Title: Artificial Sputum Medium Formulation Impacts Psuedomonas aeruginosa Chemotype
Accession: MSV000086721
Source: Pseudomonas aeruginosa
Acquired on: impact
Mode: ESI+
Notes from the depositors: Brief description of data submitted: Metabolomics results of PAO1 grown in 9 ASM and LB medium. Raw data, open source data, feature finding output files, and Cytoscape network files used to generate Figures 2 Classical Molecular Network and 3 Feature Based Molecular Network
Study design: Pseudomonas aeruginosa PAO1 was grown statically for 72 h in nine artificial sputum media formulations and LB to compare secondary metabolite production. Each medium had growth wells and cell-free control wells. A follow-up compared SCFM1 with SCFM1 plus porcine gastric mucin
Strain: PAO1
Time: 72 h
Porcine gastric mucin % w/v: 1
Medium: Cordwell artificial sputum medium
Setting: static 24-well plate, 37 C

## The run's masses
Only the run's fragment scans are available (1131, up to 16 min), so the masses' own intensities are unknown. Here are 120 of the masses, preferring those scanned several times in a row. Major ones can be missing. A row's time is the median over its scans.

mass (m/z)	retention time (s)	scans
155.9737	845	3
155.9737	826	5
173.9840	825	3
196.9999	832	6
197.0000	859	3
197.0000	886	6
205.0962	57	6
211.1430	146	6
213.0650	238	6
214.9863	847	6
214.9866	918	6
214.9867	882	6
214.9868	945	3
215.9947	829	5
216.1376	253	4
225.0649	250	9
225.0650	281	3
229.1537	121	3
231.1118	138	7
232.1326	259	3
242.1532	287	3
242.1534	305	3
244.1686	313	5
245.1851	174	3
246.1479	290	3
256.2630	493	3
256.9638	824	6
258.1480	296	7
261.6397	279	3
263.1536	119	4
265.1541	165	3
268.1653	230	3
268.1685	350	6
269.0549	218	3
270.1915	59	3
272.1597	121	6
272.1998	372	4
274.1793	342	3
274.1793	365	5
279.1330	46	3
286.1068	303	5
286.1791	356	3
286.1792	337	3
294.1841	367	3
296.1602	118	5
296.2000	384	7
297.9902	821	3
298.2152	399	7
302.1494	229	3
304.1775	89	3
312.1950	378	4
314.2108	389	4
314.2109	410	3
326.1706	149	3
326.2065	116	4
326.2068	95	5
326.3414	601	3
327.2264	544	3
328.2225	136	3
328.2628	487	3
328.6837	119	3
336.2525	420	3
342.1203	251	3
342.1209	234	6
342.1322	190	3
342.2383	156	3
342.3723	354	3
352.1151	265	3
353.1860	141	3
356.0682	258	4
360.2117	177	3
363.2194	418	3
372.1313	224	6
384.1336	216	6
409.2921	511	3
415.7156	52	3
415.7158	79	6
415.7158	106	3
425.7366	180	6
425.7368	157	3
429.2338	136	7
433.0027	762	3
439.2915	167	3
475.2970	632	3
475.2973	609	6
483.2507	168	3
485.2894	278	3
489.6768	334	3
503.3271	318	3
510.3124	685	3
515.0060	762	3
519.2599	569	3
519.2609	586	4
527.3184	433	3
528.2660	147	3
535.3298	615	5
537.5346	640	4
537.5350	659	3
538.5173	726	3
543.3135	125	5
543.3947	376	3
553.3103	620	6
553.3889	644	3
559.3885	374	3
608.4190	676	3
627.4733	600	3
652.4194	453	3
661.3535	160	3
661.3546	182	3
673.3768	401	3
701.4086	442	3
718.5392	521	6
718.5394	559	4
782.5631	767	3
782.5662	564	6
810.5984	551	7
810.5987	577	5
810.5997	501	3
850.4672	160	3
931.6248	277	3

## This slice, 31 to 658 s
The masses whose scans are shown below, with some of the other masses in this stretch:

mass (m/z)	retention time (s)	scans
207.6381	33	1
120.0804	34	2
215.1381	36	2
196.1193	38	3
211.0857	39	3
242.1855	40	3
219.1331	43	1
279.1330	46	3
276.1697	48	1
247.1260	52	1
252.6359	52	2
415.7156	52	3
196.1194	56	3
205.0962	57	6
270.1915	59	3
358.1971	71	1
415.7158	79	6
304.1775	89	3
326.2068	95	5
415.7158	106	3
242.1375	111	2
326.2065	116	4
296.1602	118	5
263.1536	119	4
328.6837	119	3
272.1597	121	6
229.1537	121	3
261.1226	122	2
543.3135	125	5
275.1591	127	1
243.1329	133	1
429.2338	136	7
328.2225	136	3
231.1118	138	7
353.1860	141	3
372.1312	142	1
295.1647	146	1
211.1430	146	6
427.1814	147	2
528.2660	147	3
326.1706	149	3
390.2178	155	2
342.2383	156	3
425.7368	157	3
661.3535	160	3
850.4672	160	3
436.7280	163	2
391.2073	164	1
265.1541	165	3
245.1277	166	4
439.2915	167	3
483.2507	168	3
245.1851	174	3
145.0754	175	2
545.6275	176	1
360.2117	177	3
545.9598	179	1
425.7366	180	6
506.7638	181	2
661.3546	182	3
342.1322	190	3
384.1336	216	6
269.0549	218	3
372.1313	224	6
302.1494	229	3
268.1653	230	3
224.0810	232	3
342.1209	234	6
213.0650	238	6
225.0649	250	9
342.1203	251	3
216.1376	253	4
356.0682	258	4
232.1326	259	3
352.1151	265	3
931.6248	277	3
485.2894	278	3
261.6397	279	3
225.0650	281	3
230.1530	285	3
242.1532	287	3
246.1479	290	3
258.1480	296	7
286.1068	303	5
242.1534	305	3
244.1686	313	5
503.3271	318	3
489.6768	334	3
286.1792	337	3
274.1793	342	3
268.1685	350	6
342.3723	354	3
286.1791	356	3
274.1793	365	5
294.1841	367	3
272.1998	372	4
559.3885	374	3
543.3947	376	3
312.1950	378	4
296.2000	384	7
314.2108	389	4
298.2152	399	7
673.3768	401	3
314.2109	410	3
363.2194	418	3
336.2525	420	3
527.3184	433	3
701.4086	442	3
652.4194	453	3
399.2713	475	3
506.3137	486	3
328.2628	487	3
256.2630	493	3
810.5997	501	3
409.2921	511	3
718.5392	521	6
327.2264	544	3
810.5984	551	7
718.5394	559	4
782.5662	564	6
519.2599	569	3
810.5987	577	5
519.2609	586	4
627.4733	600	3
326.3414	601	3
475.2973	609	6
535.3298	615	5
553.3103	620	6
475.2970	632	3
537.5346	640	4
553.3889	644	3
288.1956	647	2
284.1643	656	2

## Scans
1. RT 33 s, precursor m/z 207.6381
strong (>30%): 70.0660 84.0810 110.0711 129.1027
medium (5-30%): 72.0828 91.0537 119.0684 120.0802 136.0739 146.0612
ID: No annotation.

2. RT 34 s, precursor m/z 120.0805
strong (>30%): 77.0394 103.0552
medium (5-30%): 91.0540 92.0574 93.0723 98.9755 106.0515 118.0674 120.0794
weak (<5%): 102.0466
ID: Precursor loses NH3 to 103.0552. Composition C8H10N+; not identified further. A better scan would help confirm this.

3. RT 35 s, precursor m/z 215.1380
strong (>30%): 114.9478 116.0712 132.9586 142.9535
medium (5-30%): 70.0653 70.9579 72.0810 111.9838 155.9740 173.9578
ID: Ion C10H19N2O3+, likely [M+H]+ of C10H18N2O3; structure open. Much of the strong signal is not assigned to this ion.

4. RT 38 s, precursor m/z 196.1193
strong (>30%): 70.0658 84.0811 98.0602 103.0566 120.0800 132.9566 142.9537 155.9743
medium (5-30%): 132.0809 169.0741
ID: Best ion formula, uncertain: C8H14N5O+. Possibly formed in the source. Much of the strong signal is not assigned to this ion.

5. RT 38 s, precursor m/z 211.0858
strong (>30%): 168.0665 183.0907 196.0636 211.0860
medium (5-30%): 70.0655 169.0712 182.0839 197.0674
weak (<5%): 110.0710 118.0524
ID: Precursor loses CO to 183.0907. Ion C13H11N2O+, likely [M+H]+ of C13H10N2O; structure open. A better scan would help confirm this.
Structure candidates, most likely first:
Pyocyanin, C[n+]1c2ccccc2nc2c([O-])cccc21 as [M+H]+, p=0.25
C[n+]1c2ccccc2nc2cc(O)ccc21 as [M]+, p=0.05
2-Methoxyphenazine, COc1ccc2nc3ccccc3nc2c1 as [M+H]+, p=0.04
something else, p=0.66

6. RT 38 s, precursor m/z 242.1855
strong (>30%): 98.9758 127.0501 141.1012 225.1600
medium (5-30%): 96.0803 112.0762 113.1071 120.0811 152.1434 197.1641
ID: Precursor loses NH3 to 225.1600, CH3NO to 197.1641. Small ions: 152.1434 C10H18N+, 113.1071 C6H13N2+, 96.0803 C6H10N+.

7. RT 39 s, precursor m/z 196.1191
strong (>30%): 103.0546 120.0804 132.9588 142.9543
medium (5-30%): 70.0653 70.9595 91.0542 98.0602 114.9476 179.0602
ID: Small ions: 120.0804 C8H10N+. Often a marker: 120.0804 (phenylalanine immonium); isomers are possible.

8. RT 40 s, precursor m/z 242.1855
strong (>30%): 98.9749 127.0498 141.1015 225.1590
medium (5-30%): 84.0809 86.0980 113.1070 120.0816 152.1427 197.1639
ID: Precursor loses NH3 to 225.1590, CH3NO to 197.1639. Small ions: 152.1427 C10H18N+, 127.0498 C5H7N2O2+, 113.1070 C6H13N2+, 84.0809 C5H10N+. Often a marker: 84.0809 (lysine or pipecolate immonium); isomers are possible.

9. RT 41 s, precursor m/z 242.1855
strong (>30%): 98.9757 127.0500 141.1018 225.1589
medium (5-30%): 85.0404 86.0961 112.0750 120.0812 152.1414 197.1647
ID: Precursor loses NH3 to 225.1589, CH3NO to 197.1647. Small ions: 141.1018 C7H13N2O+, 127.0500 C5H7N2O2+, 86.0961 C5H12N+.

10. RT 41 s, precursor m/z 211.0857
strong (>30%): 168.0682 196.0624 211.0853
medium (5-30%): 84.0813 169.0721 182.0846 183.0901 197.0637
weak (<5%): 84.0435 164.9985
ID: Precursor loses CO to 183.0901. Ion C13H11N2O+, likely [M+H]+ of C13H10N2O; structure open. A better scan would help confirm this.
Structure candidates, most likely first:
Pyocyanin, C[n+]1c2ccccc2nc2c([O-])cccc21 as [M+H]+, p=0.25
C[n+]1c2ccccc2nc2cc(O)ccc21 as [M]+, p=0.05
2-Methoxyphenazine, COc1ccc2nc3ccccc3nc2c1 as [M+H]+, p=0.04
something else, p=0.66

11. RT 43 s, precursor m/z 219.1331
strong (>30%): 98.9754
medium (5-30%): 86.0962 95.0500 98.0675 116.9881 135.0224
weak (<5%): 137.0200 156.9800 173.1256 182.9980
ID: Composition C9H19N2O4+; not identified further. A better scan would help confirm this. Much of the strong signal is not assigned to this ion.

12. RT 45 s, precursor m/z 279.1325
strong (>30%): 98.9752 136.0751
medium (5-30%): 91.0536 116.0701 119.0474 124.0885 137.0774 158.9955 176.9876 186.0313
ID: Tentatively tyrosyl-proline, NC(Cc1ccc(O)cc1)C(=O)N1CCCC1C(=O)O or a related isomer (C14H18N2O4, [M+H]+). Class: Carboxylic acids and derivatives.

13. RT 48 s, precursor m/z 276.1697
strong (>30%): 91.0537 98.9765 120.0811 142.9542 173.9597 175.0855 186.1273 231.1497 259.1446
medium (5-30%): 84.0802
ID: Precursor loses NH3 to 259.1446, CH3NO to 231.1497. Composition C15H22N3O2+; not identified further. A better scan would help confirm this.

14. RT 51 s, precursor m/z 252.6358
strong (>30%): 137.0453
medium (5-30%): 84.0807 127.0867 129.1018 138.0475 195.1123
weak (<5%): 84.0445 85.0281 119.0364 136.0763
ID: No confident match or formula.

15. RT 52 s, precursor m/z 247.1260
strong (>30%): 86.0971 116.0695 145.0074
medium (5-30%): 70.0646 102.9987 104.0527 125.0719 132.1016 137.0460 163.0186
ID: Small ions: 132.1016 C6H14NO2+, 116.0695 C5H10NO2+, 70.0646 C4H8N+. Often a marker: 70.0646 (proline immonium); isomers are possible.

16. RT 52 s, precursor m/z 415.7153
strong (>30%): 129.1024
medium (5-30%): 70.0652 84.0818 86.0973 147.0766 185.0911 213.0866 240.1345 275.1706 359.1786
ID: Small ions: 129.1024 C6H13N2O+, 70.0652 C4H8N+. Often a marker: 70.0652 (proline immonium); isomers are possible.

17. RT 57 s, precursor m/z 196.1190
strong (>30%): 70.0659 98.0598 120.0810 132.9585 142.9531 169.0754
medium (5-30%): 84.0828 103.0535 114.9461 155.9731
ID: Small ions: 120.0810 C8H10N+. Often a marker: 120.0810 (phenylalanine immonium); isomers are possible.

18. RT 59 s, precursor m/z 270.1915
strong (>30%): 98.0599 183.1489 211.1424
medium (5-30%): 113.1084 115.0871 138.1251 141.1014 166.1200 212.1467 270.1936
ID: Tentatively cyclo(L-Leu-Arg), CC(C)CC1NC(=O)C(CCCNC(=N)N)NC1=O or a related isomer (C12H23N5O2, [M+H]+). Class: Carboxylic acids and derivatives.

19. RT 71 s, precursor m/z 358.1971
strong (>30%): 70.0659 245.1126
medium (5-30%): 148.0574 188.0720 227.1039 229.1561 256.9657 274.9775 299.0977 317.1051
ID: Precursor loses C5H7NO3 to 229.1561. Best ion formula, uncertain: C16H28N3O6+. A better scan would help confirm this.
Structure candidates for C16H27N3O6 [M+H]+, most likely first:
Ile-Pro-Glu, CCC(C)C(N)C(=O)N1CCCC1C(=O)NC(CCC(=O)O)C(=O)O, p=0.08
Leu-Pro-Glu, CC(C)CC(N)C(=O)N1CCCC1C(=O)NC(CCC(=O)O)C(=O)O, p=0.05
CCC(C)C(N)C(=O)N1CCCC1C(=O)NC(C(=O)O)C(C)C(=O)O (in silico), p=0.04
something else, p=0.83

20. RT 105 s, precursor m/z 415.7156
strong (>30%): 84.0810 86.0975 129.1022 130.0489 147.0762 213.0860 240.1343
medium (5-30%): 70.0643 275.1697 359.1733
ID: Small ions: 147.0762 C5H11N2O3+, 130.0489 C5H8NO3+, 129.1022 C6H13N2O+, 84.0810 C5H10N+, 70.0643 C4H8N+. Often a marker: 84.0810 (lysine or pipecolate immonium), 70.0643 (proline immonium); isomers are possible.

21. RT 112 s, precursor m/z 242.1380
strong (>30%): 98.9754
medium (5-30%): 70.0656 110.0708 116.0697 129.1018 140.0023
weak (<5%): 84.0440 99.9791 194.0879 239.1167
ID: Small ions: 116.0697 C5H10NO2+, 110.0708 C5H8N3+, 70.0656 C4H8N+. Often a marker: 110.0708 (histidine immonium); isomers are possible.

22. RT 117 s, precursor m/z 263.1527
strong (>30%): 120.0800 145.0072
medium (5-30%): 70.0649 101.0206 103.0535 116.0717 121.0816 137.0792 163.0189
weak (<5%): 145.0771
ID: Small ions: 120.0800 C8H10N+, 103.0535 C8H7+, 70.0649 C4H8N+. Often a marker: 120.0800 (phenylalanine immonium); isomers are possible.

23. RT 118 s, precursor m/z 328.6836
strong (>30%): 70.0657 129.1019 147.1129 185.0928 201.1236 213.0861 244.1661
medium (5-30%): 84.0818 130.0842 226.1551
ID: Unassigned.

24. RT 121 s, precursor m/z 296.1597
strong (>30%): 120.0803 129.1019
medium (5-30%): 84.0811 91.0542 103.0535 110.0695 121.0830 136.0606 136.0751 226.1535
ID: Best ion formula, uncertain: C14H22N3O4+. A better scan would help confirm this.

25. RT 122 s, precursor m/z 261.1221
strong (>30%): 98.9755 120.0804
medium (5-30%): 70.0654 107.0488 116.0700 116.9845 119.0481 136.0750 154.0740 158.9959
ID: Composition C14H17N2O3+; not identified further. Class: Carboxylic acids and derivatives. A better scan would help confirm this.

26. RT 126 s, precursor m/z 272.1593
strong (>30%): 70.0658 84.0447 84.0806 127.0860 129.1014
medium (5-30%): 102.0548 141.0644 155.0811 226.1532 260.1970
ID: Precursor loses CH2O2 to 226.1532. Best ion formula, uncertain: C12H22N3O4+.

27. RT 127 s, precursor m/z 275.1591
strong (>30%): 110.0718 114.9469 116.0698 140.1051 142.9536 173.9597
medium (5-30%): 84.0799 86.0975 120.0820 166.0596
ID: Small ions: 116.0698 C5H10NO2+, 84.0799 C5H10N+. Often a marker: 84.0799 (lysine or pipecolate immonium); isomers are possible.

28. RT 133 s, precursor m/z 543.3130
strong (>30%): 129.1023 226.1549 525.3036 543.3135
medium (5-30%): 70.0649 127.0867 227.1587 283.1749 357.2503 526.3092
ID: Precursor loses H2O to 525.3036. Small ions: 129.1023 C6H13N2O+, 127.0867 C6H11N2O+, 70.0649 C4H8N+. Often a marker: 70.0649 (proline immonium); isomers are possible. Formula candidates: C27H44N4NaO6+ 0.09.

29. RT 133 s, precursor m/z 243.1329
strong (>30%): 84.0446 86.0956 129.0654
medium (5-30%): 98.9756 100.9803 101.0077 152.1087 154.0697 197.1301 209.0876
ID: Ion C11H19N2O4+, likely [M+H]+ of C11H18N2O4; structure open. Class: Carboxylic acids and derivatives.
Structure candidates for C11H18N2O4 [M+H]+, most likely first:
Pyroglutamylleucine, CC(C)CC(NC(=O)C1CCC(=O)N1)C(=O)O, p=0.09
PyroglutamylIsoleucine, CCC(C)C(NC(=O)C1CCC(=O)N1)C(=O)O, p=0.03
something else, p=0.88

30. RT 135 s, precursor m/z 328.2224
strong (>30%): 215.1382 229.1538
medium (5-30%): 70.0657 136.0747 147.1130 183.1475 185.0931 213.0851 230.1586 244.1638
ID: Tentatively CCC(C)C(NC(=O)C1CCCN1C(=O)C(N)C(C)C)C(=O)O or a related isomer (C16H29N3O4, [M+H]+).
Structure candidates for C16H29N3O4 [M+H]+, most likely first:
CCC(C)C(NC(=O)C1CCCN1C(=O)C(N)C(C)C)C(=O)O, p=0.32
Diprotin B, CC(C)CC(NC(=O)C1CCCN1C(=O)C(N)C(C)C)C(=O)O, p=0.21
Ile-Pro-Val, CCC(C)C(N)C(=O)N1CCCC1C(=O)NC(C(=O)O)C(C)C, p=0.04
something else, p=0.43

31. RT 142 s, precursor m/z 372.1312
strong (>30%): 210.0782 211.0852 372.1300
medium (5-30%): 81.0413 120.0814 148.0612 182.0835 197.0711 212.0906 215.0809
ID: Precursor loses C6H10O5 to 210.0782. Small ions: 148.0612 C6H6N5+.

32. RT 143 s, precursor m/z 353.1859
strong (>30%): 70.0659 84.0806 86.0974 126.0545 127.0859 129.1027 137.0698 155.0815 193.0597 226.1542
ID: Small ions: 126.0545 C6H8NO2+, 84.0806 C5H10N+. Often a marker: 84.0806 (lysine or pipecolate immonium); isomers are possible.

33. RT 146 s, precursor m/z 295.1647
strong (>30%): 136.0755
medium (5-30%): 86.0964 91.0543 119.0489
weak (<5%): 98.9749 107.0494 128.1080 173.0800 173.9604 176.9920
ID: [M+H]+ of C15H22N2O4; probably H-Tyr-Leu-OH, CC(C)CC(NC(=O)C(N)Cc1ccc(O)cc1)C(=O)O or a near isomer. Class: Carboxylic acids and derivatives.
Structure candidates for C15H22N2O4 [M+H]+, most likely first:
H-Tyr-Leu-OH, CC(C)CC(NC(=O)C(N)Cc1ccc(O)cc1)C(=O)O, p=0.38
H-Tyr-Ile-OH, CCC(C)C(NC(=O)C(N)Cc1ccc(O)cc1)C(=O)O, p=0.09
something else, p=0.53

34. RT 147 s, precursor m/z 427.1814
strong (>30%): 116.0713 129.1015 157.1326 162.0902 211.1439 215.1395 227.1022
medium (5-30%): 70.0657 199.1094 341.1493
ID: No confident match or formula.

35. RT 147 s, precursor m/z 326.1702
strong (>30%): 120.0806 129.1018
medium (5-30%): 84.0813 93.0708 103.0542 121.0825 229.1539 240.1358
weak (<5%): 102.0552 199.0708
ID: Best ion formula, uncertain: C15H24N3O5+. The call may need more than this one scan.

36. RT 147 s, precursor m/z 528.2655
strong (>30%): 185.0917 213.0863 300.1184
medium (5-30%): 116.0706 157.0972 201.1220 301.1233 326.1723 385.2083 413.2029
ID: Ion C23H38N5O9+, likely [M+H]+ of C23H37N5O9; structure open.

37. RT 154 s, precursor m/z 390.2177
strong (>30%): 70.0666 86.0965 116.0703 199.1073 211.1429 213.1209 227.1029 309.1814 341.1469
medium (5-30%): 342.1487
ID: Small ions: 116.0703 C5H10NO2+, 86.0965 C5H12N+. Often a marker: 86.0965 (leucine or isoleucine immonium); isomers are possible.

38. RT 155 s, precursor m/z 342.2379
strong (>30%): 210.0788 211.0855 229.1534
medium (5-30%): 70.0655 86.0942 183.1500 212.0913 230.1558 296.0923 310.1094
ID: Composition C17H32N3O4+; not identified further. A better scan would help confirm this.

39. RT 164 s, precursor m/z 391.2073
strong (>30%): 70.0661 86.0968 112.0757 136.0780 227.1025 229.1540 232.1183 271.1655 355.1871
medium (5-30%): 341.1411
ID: Precursor loses 2 H2O to 355.1871. Ion C17H31N2O8+, likely [M+H]+ of C17H30N2O8; structure open. Class: Carboxylic acids and derivatives. A better scan would help confirm this.

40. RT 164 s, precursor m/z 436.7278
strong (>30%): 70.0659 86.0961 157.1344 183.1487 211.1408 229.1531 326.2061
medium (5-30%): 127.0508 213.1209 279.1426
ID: Small ions: 86.0961 C5H12N+. Often a marker: 86.0961 (leucine or isoleucine immonium); isomers are possible.

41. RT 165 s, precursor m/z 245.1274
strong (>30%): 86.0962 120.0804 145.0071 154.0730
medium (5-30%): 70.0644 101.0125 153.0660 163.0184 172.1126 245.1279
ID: Tentatively cyclo(L-Phe-D-Pro), O=C1NC(Cc2ccccc2)C(=O)N2CCCC12 or a related isomer (C14H16N2O2, [M+H]+). Class: Carboxylic acids and derivatives.

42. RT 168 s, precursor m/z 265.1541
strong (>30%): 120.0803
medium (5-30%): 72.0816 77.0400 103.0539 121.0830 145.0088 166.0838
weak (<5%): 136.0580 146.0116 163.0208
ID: Tentatively Phenylalanylvaline, CC(C)C(NC(=O)C(N)Cc1ccccc1)C(=O)O or a related isomer (C14H20N2O3, [M+H]+). Class: Carboxylic acids and derivatives.

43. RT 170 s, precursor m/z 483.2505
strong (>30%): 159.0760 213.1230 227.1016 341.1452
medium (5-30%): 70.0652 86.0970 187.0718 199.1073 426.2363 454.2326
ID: Small ions: 159.0760 C6H11N2O3+, 70.0652 C4H8N+. Often a marker: 70.0652 (proline immonium); isomers are possible.

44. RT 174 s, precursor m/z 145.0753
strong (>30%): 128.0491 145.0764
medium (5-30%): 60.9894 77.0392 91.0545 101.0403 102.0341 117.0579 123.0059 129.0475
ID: Precursor loses NH3 to 128.0491. Ion C9H9N2+, likely [M+H]+ of C9H8N2; structure open. A better scan would help confirm this.
Structure candidates for C9H8N2 [M+H]+, most likely first:
2-aminoquinoline, Nc1ccc2ccccc2n1, p=0.22
4-Aminoquinoline, Nc1ccnc2ccccc12, p=0.14
8-Aminoquinoline, Nc1cccc2cccnc12, p=0.07
isoquinolin-1-amine, Nc1nccc2ccccc12, p=0.03
something else, p=0.54

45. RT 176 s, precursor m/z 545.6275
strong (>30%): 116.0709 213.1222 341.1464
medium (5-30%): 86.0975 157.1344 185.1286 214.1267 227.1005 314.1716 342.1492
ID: Small ions: 116.0709 C5H10NO2+.

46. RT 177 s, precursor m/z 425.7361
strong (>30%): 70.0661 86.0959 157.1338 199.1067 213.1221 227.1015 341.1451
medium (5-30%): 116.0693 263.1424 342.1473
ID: Small ions: 86.0959 C5H12N+. Often a marker: 86.0959 (leucine or isoleucine immonium); isomers are possible.

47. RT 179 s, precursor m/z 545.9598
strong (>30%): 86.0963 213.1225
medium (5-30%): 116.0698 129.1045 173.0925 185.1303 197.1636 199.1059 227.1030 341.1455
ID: Small ions: 116.0698 C5H10NO2+, 86.0963 C5H12N+. Often a marker: 86.0963 (leucine or isoleucine immonium); isomers are possible.

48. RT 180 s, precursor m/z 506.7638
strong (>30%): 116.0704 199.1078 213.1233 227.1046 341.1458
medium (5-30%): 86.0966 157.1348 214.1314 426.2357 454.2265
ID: Small ions: 116.0704 C5H10NO2+, 86.0966 C5H12N+. Often a marker: 86.0966 (leucine or isoleucine immonium); isomers are possible.

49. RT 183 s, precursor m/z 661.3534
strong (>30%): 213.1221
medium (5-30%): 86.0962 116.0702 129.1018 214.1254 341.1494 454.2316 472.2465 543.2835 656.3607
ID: Small ions: 129.1018 C6H13N2O+, 116.0702 C5H10NO2+, 86.0962 C5H12N+.

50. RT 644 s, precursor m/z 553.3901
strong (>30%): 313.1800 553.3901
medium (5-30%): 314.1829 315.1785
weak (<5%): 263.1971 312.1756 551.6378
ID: Ion C30H58NaO5S+, likely [M+Na]+ of C30H58O5S; structure open.
Structure candidates for C30H58O5S [M+Na]+, most likely first:
Didodecyl 3,3'-sulphinylbispropionate, CCCCCCCCCCCCOC(=O)CC[S+]([O-])CCC(=O)OCCCCCCCCCCCC, p=0.37
something else, p=0.63

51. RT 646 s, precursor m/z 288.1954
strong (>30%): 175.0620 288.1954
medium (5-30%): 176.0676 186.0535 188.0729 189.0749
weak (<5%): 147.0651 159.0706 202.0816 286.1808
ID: Composition C18H26NO2+; not identified further. A better scan would help confirm this.

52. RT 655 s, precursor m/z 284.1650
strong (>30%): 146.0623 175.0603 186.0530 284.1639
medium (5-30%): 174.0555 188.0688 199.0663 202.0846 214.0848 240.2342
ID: Likely calcium adduct ion: CaC15H27NNa+.

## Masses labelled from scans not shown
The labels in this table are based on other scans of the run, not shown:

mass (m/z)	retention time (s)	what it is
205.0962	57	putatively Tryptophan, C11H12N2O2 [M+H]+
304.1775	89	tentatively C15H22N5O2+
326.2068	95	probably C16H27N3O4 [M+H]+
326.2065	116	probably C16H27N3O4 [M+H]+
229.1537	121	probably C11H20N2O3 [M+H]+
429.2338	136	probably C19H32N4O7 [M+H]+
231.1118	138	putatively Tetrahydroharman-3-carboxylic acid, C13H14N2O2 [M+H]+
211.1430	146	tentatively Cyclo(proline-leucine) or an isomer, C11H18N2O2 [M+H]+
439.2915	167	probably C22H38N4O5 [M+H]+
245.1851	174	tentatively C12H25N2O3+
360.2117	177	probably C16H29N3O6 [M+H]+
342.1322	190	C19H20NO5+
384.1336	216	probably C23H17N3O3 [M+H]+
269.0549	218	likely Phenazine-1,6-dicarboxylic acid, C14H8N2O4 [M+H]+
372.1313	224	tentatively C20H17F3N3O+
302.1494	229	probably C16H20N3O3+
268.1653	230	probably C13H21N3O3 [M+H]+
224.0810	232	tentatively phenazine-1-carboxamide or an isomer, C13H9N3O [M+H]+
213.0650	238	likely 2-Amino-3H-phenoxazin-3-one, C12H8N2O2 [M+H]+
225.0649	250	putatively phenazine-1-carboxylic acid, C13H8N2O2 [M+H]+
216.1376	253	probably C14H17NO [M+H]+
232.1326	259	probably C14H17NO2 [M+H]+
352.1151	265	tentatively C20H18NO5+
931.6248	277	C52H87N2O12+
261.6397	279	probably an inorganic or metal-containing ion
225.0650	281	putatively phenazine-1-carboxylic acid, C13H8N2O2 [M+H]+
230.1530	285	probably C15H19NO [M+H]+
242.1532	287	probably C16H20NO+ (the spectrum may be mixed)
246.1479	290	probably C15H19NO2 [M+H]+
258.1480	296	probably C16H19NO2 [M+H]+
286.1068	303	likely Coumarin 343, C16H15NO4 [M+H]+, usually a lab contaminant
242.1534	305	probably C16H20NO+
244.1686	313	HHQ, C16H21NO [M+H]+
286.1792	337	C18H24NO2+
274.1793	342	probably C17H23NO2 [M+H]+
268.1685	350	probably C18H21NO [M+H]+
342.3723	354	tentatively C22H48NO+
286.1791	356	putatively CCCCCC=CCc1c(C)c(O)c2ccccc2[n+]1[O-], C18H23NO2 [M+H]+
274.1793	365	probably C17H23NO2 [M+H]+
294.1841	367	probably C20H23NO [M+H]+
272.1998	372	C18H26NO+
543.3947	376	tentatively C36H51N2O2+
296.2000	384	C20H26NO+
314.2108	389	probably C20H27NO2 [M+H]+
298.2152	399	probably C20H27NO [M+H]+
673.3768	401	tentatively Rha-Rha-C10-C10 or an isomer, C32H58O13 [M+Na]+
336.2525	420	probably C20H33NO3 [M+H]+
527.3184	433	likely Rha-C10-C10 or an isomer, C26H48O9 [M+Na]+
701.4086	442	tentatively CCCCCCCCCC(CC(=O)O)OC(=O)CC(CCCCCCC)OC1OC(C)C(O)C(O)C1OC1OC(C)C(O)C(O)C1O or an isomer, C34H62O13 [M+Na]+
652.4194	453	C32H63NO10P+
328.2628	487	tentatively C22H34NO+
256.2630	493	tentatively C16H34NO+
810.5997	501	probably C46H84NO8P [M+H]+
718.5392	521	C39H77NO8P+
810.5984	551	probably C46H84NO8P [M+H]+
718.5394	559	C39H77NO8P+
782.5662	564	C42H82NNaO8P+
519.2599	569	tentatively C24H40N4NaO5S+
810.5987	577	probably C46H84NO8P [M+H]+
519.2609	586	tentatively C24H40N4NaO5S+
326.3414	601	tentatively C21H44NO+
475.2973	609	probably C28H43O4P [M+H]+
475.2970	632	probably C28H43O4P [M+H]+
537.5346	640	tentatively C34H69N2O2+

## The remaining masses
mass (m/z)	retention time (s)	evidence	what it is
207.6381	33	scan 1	unassigned
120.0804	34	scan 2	probably C8H10N+
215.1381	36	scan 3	probably C10H18N2O3 [M+H]+ (the spectrum may be mixed)
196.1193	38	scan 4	tentatively C8H14N5O+ (the spectrum may be mixed)
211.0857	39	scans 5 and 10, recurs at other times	probably C13H10N2O [M+H]+ (perhaps background, or a peak's tail)
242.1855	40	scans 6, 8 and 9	unassigned
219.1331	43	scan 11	probably C9H19N2O4+ (the spectrum may be mixed)
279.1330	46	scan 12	tentatively tyrosyl-proline or an isomer, C14H18N2O4 [M+H]+
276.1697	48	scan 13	probably C15H22N3O2+
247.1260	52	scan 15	unassigned
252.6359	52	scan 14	unassigned
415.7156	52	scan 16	unassigned
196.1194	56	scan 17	unassigned
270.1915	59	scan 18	tentatively cyclo(L-Leu-Arg) or an isomer, C12H23N5O2 [M+H]+
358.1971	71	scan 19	tentatively C16H28N3O6+
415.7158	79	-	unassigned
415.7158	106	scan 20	unassigned
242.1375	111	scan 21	unassigned
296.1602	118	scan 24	tentatively C14H22N3O4+
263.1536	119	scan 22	unassigned
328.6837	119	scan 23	unassigned
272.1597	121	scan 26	tentatively C12H22N3O4+
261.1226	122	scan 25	probably C14H17N2O3+
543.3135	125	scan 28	unassigned
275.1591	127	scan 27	unassigned
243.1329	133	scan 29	probably C11H18N2O4 [M+H]+
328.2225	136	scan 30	tentatively CCC(C)C(NC(=O)C1CCCN1C(=O)C(N)C(C)C)C(=O)O or an isomer, C16H29N3O4 [M+H]+
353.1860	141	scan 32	unassigned
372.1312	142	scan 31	unassigned
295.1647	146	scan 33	likely H-Tyr-Leu-OH or an isomer, C15H22N2O4 [M+H]+
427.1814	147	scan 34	unassigned
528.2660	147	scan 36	probably C23H37N5O9 [M+H]+
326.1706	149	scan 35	tentatively C15H24N3O5+
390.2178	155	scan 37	unassigned
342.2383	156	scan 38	probably C17H32N3O4+
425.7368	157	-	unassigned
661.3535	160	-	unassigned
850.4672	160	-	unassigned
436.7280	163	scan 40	unassigned
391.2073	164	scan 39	probably C17H30N2O8 [M+H]+
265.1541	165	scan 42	tentatively Phenylalanylvaline or an isomer, C14H20N2O3 [M+H]+
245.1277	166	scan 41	tentatively cyclo(L-Phe-D-Pro) or an isomer, C14H16N2O2 [M+H]+
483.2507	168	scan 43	unassigned
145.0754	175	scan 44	probably C9H8N2 [M+H]+
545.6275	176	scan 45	unassigned
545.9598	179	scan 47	unassigned
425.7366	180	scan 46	unassigned
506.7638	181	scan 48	unassigned
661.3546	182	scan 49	unassigned
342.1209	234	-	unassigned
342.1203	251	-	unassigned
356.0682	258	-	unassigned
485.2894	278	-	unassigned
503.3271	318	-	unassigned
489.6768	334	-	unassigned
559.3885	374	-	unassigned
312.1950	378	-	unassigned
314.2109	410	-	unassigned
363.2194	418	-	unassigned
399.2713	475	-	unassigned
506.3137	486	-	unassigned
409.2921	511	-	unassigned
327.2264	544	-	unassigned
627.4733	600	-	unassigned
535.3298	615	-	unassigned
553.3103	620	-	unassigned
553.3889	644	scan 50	probably C30H58O5S [M+Na]+
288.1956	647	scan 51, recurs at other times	probably C18H26NO2+ (perhaps background, or a peak's tail)
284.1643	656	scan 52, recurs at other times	probably a calcium adduct ion (perhaps background, or a peak's tail)